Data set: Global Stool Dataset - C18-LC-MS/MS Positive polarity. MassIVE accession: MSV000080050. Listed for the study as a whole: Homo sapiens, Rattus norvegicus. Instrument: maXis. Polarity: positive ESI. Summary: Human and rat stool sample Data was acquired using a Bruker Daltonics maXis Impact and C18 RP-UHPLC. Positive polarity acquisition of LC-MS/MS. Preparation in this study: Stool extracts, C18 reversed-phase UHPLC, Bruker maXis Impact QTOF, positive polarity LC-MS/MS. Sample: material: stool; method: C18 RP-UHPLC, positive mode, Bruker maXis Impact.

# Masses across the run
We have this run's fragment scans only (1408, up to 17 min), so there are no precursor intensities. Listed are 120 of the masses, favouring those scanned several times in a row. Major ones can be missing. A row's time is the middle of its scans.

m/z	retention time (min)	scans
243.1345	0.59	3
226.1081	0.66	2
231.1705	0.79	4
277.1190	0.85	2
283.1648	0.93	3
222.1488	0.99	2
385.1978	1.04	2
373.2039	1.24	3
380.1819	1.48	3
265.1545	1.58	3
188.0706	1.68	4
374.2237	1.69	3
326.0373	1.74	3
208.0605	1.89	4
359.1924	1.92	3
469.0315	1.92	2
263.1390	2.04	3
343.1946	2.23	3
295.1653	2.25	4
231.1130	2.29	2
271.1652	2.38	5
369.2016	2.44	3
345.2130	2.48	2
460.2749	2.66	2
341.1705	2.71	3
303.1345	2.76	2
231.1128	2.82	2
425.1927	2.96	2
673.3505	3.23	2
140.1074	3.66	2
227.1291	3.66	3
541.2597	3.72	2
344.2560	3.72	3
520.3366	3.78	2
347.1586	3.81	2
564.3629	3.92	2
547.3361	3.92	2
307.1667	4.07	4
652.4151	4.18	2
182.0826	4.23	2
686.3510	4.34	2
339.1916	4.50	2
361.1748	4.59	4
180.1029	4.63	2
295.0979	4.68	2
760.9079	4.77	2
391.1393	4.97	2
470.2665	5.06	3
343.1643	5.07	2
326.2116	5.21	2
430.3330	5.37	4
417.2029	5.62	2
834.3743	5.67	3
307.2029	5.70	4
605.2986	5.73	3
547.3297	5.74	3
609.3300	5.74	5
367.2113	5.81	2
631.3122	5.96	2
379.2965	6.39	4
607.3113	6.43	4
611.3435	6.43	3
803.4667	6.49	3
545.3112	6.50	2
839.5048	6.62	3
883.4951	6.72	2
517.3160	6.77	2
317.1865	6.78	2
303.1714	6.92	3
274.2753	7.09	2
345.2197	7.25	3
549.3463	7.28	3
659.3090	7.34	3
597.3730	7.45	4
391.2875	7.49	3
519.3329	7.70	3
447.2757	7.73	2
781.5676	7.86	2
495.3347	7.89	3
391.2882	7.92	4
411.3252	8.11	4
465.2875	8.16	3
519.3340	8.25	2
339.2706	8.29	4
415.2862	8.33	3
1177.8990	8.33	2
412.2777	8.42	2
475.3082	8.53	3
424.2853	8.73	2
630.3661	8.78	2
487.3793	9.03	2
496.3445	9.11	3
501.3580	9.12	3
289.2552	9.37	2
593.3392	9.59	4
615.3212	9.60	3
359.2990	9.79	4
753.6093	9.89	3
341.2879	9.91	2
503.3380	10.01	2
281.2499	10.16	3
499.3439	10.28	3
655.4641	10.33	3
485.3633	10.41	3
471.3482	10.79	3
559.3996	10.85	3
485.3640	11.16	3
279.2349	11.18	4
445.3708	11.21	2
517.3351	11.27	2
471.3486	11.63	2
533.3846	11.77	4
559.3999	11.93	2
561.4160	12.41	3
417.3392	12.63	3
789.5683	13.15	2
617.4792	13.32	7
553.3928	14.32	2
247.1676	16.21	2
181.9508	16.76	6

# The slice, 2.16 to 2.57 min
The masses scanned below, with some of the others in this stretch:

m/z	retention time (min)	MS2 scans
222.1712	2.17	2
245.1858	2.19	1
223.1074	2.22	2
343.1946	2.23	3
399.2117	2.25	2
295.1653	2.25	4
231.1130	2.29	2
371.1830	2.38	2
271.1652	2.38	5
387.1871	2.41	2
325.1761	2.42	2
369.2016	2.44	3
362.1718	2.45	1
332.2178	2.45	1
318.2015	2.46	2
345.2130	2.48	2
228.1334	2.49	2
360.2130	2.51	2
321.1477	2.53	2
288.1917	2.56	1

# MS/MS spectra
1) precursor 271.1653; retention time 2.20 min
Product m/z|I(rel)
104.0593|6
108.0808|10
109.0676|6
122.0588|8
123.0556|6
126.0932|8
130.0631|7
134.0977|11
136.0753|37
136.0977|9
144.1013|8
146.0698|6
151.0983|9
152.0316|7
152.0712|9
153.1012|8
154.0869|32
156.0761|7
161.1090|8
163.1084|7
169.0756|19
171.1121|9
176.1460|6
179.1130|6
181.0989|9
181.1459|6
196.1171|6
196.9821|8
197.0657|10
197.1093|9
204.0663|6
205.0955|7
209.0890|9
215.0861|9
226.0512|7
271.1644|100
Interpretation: Ranked ion formulas (unconfirmed): C13H23N2O4+, score 0.12. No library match.

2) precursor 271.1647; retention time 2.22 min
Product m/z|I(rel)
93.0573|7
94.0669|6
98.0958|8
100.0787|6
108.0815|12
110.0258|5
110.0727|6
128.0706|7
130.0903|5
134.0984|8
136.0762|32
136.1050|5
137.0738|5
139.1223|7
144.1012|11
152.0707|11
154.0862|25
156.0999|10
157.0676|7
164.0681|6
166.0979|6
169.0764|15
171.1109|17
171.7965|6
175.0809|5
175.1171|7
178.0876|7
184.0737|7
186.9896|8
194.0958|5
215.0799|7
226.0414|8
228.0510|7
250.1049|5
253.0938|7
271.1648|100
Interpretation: Precursor loses C5H8O4 to 139.1223. Low-mass fragments fit 98.0958 C6H12N+, 94.0669 C6H8N+. No confident formula. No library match.

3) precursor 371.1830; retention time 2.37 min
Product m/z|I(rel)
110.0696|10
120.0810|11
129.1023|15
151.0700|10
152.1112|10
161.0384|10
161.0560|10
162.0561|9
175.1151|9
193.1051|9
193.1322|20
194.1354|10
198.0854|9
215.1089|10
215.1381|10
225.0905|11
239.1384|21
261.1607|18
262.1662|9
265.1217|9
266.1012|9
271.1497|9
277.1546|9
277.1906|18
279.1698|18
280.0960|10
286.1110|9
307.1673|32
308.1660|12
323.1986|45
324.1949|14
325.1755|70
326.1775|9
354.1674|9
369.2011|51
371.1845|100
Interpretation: Precursor loses CH2O2 to 325.1755, CH2O2 + H2O to 307.1673, C5H8O4 to 239.1384. No confident formula. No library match.

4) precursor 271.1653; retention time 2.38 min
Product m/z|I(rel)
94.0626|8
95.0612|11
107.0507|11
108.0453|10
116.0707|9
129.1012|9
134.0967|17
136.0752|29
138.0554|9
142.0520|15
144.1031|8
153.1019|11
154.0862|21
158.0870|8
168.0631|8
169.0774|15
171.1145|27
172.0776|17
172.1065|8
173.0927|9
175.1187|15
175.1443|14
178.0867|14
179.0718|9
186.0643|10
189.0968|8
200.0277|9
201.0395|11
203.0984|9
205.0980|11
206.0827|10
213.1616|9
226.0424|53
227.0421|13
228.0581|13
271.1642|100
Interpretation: Low-mass fragments fit 116.0707 C5H10NO2+. No confident formula. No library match.

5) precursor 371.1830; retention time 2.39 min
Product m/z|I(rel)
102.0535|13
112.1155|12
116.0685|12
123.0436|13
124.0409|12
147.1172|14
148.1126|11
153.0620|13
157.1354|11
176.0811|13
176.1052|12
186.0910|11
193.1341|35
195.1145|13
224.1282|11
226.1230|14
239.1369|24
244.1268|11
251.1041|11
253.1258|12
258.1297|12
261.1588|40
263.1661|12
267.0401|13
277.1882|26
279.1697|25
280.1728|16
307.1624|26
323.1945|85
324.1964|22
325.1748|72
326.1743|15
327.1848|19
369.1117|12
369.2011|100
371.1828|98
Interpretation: Precursor loses CH2O2 to 325.1748, C5H8O4 to 239.1369. No confident formula. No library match.

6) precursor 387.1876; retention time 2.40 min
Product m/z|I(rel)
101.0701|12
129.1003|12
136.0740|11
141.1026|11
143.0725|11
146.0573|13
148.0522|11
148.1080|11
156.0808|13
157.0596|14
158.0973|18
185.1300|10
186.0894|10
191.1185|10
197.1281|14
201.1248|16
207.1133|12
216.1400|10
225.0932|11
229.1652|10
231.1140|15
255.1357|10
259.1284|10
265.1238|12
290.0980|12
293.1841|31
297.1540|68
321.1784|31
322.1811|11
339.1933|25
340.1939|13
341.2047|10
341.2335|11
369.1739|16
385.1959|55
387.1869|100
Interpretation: Precursor loses H2O to 369.1739. Low-mass fragments fit 101.0701 C4H9N2O+. No confident formula. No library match.

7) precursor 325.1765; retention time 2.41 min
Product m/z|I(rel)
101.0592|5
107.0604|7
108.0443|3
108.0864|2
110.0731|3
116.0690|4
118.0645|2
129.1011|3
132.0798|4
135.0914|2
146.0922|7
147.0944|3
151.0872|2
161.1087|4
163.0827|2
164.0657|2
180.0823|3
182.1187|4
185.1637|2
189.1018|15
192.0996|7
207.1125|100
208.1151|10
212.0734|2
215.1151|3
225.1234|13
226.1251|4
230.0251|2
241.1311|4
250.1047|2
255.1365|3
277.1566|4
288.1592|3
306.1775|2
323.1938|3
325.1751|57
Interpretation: Ranked ion formulas (unconfirmed): C16H25N2O5+, score 0.13. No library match.

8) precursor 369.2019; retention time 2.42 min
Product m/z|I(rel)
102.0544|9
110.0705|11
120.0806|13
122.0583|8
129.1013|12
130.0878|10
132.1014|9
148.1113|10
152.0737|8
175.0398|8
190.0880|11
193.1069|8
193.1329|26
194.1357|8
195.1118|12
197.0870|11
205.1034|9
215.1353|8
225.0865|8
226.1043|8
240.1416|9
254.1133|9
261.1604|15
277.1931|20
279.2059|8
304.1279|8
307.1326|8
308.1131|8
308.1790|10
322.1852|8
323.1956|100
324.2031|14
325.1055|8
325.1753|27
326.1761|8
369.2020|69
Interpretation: Precursor loses CH2O2 to 323.1956. Low-mass fragments fit 102.0544 C4H8NO2+. No confident formula. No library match.

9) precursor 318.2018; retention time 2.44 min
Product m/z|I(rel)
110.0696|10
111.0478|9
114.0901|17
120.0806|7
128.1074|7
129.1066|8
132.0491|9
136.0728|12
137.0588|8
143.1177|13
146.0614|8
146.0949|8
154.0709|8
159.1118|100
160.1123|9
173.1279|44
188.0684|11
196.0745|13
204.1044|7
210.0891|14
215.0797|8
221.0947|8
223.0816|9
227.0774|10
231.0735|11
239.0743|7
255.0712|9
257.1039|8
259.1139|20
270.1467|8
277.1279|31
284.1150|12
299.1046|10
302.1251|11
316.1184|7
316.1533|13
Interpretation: Best ion formula, uncertain: C14H28N3O5+. A better scan would help confirm this.

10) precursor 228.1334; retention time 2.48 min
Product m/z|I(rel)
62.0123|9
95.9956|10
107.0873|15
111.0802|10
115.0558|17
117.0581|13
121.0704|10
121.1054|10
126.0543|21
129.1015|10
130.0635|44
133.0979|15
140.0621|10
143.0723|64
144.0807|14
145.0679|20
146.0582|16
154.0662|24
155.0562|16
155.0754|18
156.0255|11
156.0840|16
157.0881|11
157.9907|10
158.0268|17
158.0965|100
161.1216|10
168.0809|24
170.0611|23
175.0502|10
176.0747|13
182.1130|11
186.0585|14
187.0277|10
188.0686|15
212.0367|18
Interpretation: No confident formula. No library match.

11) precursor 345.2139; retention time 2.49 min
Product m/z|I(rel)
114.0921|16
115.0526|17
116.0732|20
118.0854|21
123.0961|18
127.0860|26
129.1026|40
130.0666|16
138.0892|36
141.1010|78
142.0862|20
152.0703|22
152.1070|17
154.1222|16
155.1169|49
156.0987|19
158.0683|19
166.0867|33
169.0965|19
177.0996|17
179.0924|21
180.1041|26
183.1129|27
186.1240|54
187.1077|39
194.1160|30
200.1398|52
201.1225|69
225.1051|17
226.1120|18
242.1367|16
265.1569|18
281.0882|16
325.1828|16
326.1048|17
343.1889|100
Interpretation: C15H29N4O5+; most likely C15H28N4O5 as [M+H]+. No structure assigned. A better scan would help confirm this. Confidence 0.79.
Peak assignments:
114.0921 = C6H12NO+
115.0526 = C4H7N2O2+
116.0732 = C5H10NO2+
127.0860 = C6H11N2O+
129.1026 = C6H13N2O+
130.0666 = C9H8N+
138.0892 = C3H12N3O3+
142.0862 = C7H12NO2+
152.1070 = C9H14NO+ (C6H15N3O4 lost)
166.0867 = C9H12NO2+ (C6H17N3O3 lost)
169.0965 = C8H13N2O2+ (C7H16N2O3 lost)
177.0996 = C5H13N4O3+ (C10H16O2 lost)
183.1129 = C9H15N2O2+ (C6H14N2O3 lost)
186.1240 = C8H16N3O2+ (C7H13NO3 lost)
187.1077 = C8H15N2O3+ (C7H14N2O2 lost)
194.1160 = C6H16N3O4+ (C9H13NO lost)
200.1398 = C9H18N3O2+ (C6H11NO3 lost)
201.1225 = C9H17N2O3+ (C6H12N2O2 lost)
265.1569 = C14H21N2O3+

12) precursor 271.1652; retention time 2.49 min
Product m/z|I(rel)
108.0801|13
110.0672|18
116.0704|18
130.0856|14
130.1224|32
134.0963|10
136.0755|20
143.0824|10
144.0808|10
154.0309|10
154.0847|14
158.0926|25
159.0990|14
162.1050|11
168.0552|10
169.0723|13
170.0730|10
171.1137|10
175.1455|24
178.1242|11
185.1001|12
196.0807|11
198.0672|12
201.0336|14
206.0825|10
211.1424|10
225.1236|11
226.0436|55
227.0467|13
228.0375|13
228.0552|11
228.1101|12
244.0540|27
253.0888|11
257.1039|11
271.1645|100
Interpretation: Precursor loses C2H6O to 225.1236, C2H4O2 to 211.1424. Low-mass fragments fit 116.0704 C5H10NO2+. No confident formula. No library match.

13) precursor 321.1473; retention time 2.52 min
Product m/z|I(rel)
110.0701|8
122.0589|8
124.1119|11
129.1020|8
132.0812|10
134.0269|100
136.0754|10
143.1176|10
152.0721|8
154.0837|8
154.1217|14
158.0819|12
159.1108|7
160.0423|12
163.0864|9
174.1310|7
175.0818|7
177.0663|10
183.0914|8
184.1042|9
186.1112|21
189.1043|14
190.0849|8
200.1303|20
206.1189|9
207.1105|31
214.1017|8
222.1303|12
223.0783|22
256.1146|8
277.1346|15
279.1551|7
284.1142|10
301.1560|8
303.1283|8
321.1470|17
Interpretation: Precursor loses C5H8O4 to 189.1043. No confident formula. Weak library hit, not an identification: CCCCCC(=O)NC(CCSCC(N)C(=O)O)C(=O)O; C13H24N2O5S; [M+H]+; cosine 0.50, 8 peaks.

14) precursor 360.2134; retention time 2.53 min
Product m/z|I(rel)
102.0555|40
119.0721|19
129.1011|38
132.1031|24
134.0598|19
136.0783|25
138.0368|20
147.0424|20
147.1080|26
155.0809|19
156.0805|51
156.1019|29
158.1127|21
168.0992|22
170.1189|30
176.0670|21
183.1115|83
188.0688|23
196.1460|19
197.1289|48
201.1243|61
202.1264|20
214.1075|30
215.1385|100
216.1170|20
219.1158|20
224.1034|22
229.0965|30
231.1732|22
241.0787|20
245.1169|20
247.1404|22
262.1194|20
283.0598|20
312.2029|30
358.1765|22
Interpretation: C16H30N3O6+; most likely C16H29N3O6 as [M+H]+. No structure assigned. A better scan would help confirm this. Confidence 0.80.
Peak assignments:
102.0555 = C4H8NO2+
119.0721 = C5H11O3+
129.1011 = C6H13N2O+
132.1031 = C6H14NO2+
134.0598 = C8H8NO+
136.0783 = C8H10NO+
147.0424 = C4H7N2O4+
155.0809 = C7H11N2O2+
156.0805 = C11H10N+
156.1019 = C8H14NO2+
168.0992 = C4H14N3O4+ (C12H16O2 lost)
170.1189 = C9H16NO2+ (C7H14N2O4 lost)
176.0670 = C5H10N3O4+ (C11H20O2 lost)
188.0688 = C6H10N3O4+ (C10H20O2 lost)
196.1460 = C10H18N3O+ (C6H12O5 lost)
197.1289 = C10H17N2O2+ (C6H13NO4 lost)
201.1243 = C9H17N2O3+ (C7H13NO3 lost)
214.1075 = C10H16NO4+ (C6H14N2O2 lost)
215.1385 = C10H19N2O3+ (C6H11NO3 lost)
231.1732 = C11H23N2O3+ (C5H7NO3 lost)
262.1194 = C13H16N3O3+

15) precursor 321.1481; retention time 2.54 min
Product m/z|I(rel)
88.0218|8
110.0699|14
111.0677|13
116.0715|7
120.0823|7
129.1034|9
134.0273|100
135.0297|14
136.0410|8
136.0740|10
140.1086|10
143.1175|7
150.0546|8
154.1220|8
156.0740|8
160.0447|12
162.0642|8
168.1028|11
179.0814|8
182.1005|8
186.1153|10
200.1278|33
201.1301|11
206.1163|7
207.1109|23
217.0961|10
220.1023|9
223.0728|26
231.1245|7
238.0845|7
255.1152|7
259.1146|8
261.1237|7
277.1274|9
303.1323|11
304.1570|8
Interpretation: Best ion formula, uncertain: C13H25N2O5S+. Confidence 0.60. Class: Carboxylic acids and derivatives.
Peak assignments:
88.0218 = C3H6NS+
116.0715 = C5H10NO2+
120.0823 = C8H10N+
129.1034 = C6H13N2O+ (C7H12O4S lost)
134.0273 = C4H8NO2S+ (C9H17NO3 lost)
136.0410 = C7H6NO2+
140.1086 = C8H14NO+ (C5H11NO4S lost)
143.1175 = C7H15N2O+ (C6H10O4S lost)
150.0546 = C8H8NO2+
154.1220 = C9H16NO+ (C4H9NO4S lost)
160.0447 = C6H10NO2S+ (C7H15NO3 lost)
168.1028 = C9H14NO2+ (C4H11NO3S lost)
182.1005 = C10H16NS+ (C3H9NO5 lost)
186.1153 = C9H16NO3+ (C4H9NO2S lost)
200.1278 = C10H18NO3+ (C3H7NO2S lost)
220.1023 = C9H18NO3S+ (C4H7NO2 lost)
231.1245 = C11H19O5+ (C2H6N2S lost)
259.1146 = C11H19N2O3S+ (C2H6O2 lost)

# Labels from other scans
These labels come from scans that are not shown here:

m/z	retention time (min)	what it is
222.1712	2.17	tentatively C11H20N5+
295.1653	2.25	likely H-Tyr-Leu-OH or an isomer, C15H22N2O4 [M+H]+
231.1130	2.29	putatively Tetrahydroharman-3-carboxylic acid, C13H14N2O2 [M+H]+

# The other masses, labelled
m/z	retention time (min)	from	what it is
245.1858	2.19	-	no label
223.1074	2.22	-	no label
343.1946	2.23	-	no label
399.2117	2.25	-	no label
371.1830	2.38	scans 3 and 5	no label
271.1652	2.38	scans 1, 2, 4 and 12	no label
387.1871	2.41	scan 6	no label
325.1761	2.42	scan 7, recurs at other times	no label (perhaps background, or a peak's tail)
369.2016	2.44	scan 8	no label
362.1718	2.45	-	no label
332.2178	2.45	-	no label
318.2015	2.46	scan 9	tentatively C14H28N3O5+
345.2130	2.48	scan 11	probably C15H28N4O5 [M+H]+
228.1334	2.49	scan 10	no label
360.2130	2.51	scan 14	probably C16H29N3O6 [M+H]+
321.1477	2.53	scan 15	tentatively C13H25N2O5S+
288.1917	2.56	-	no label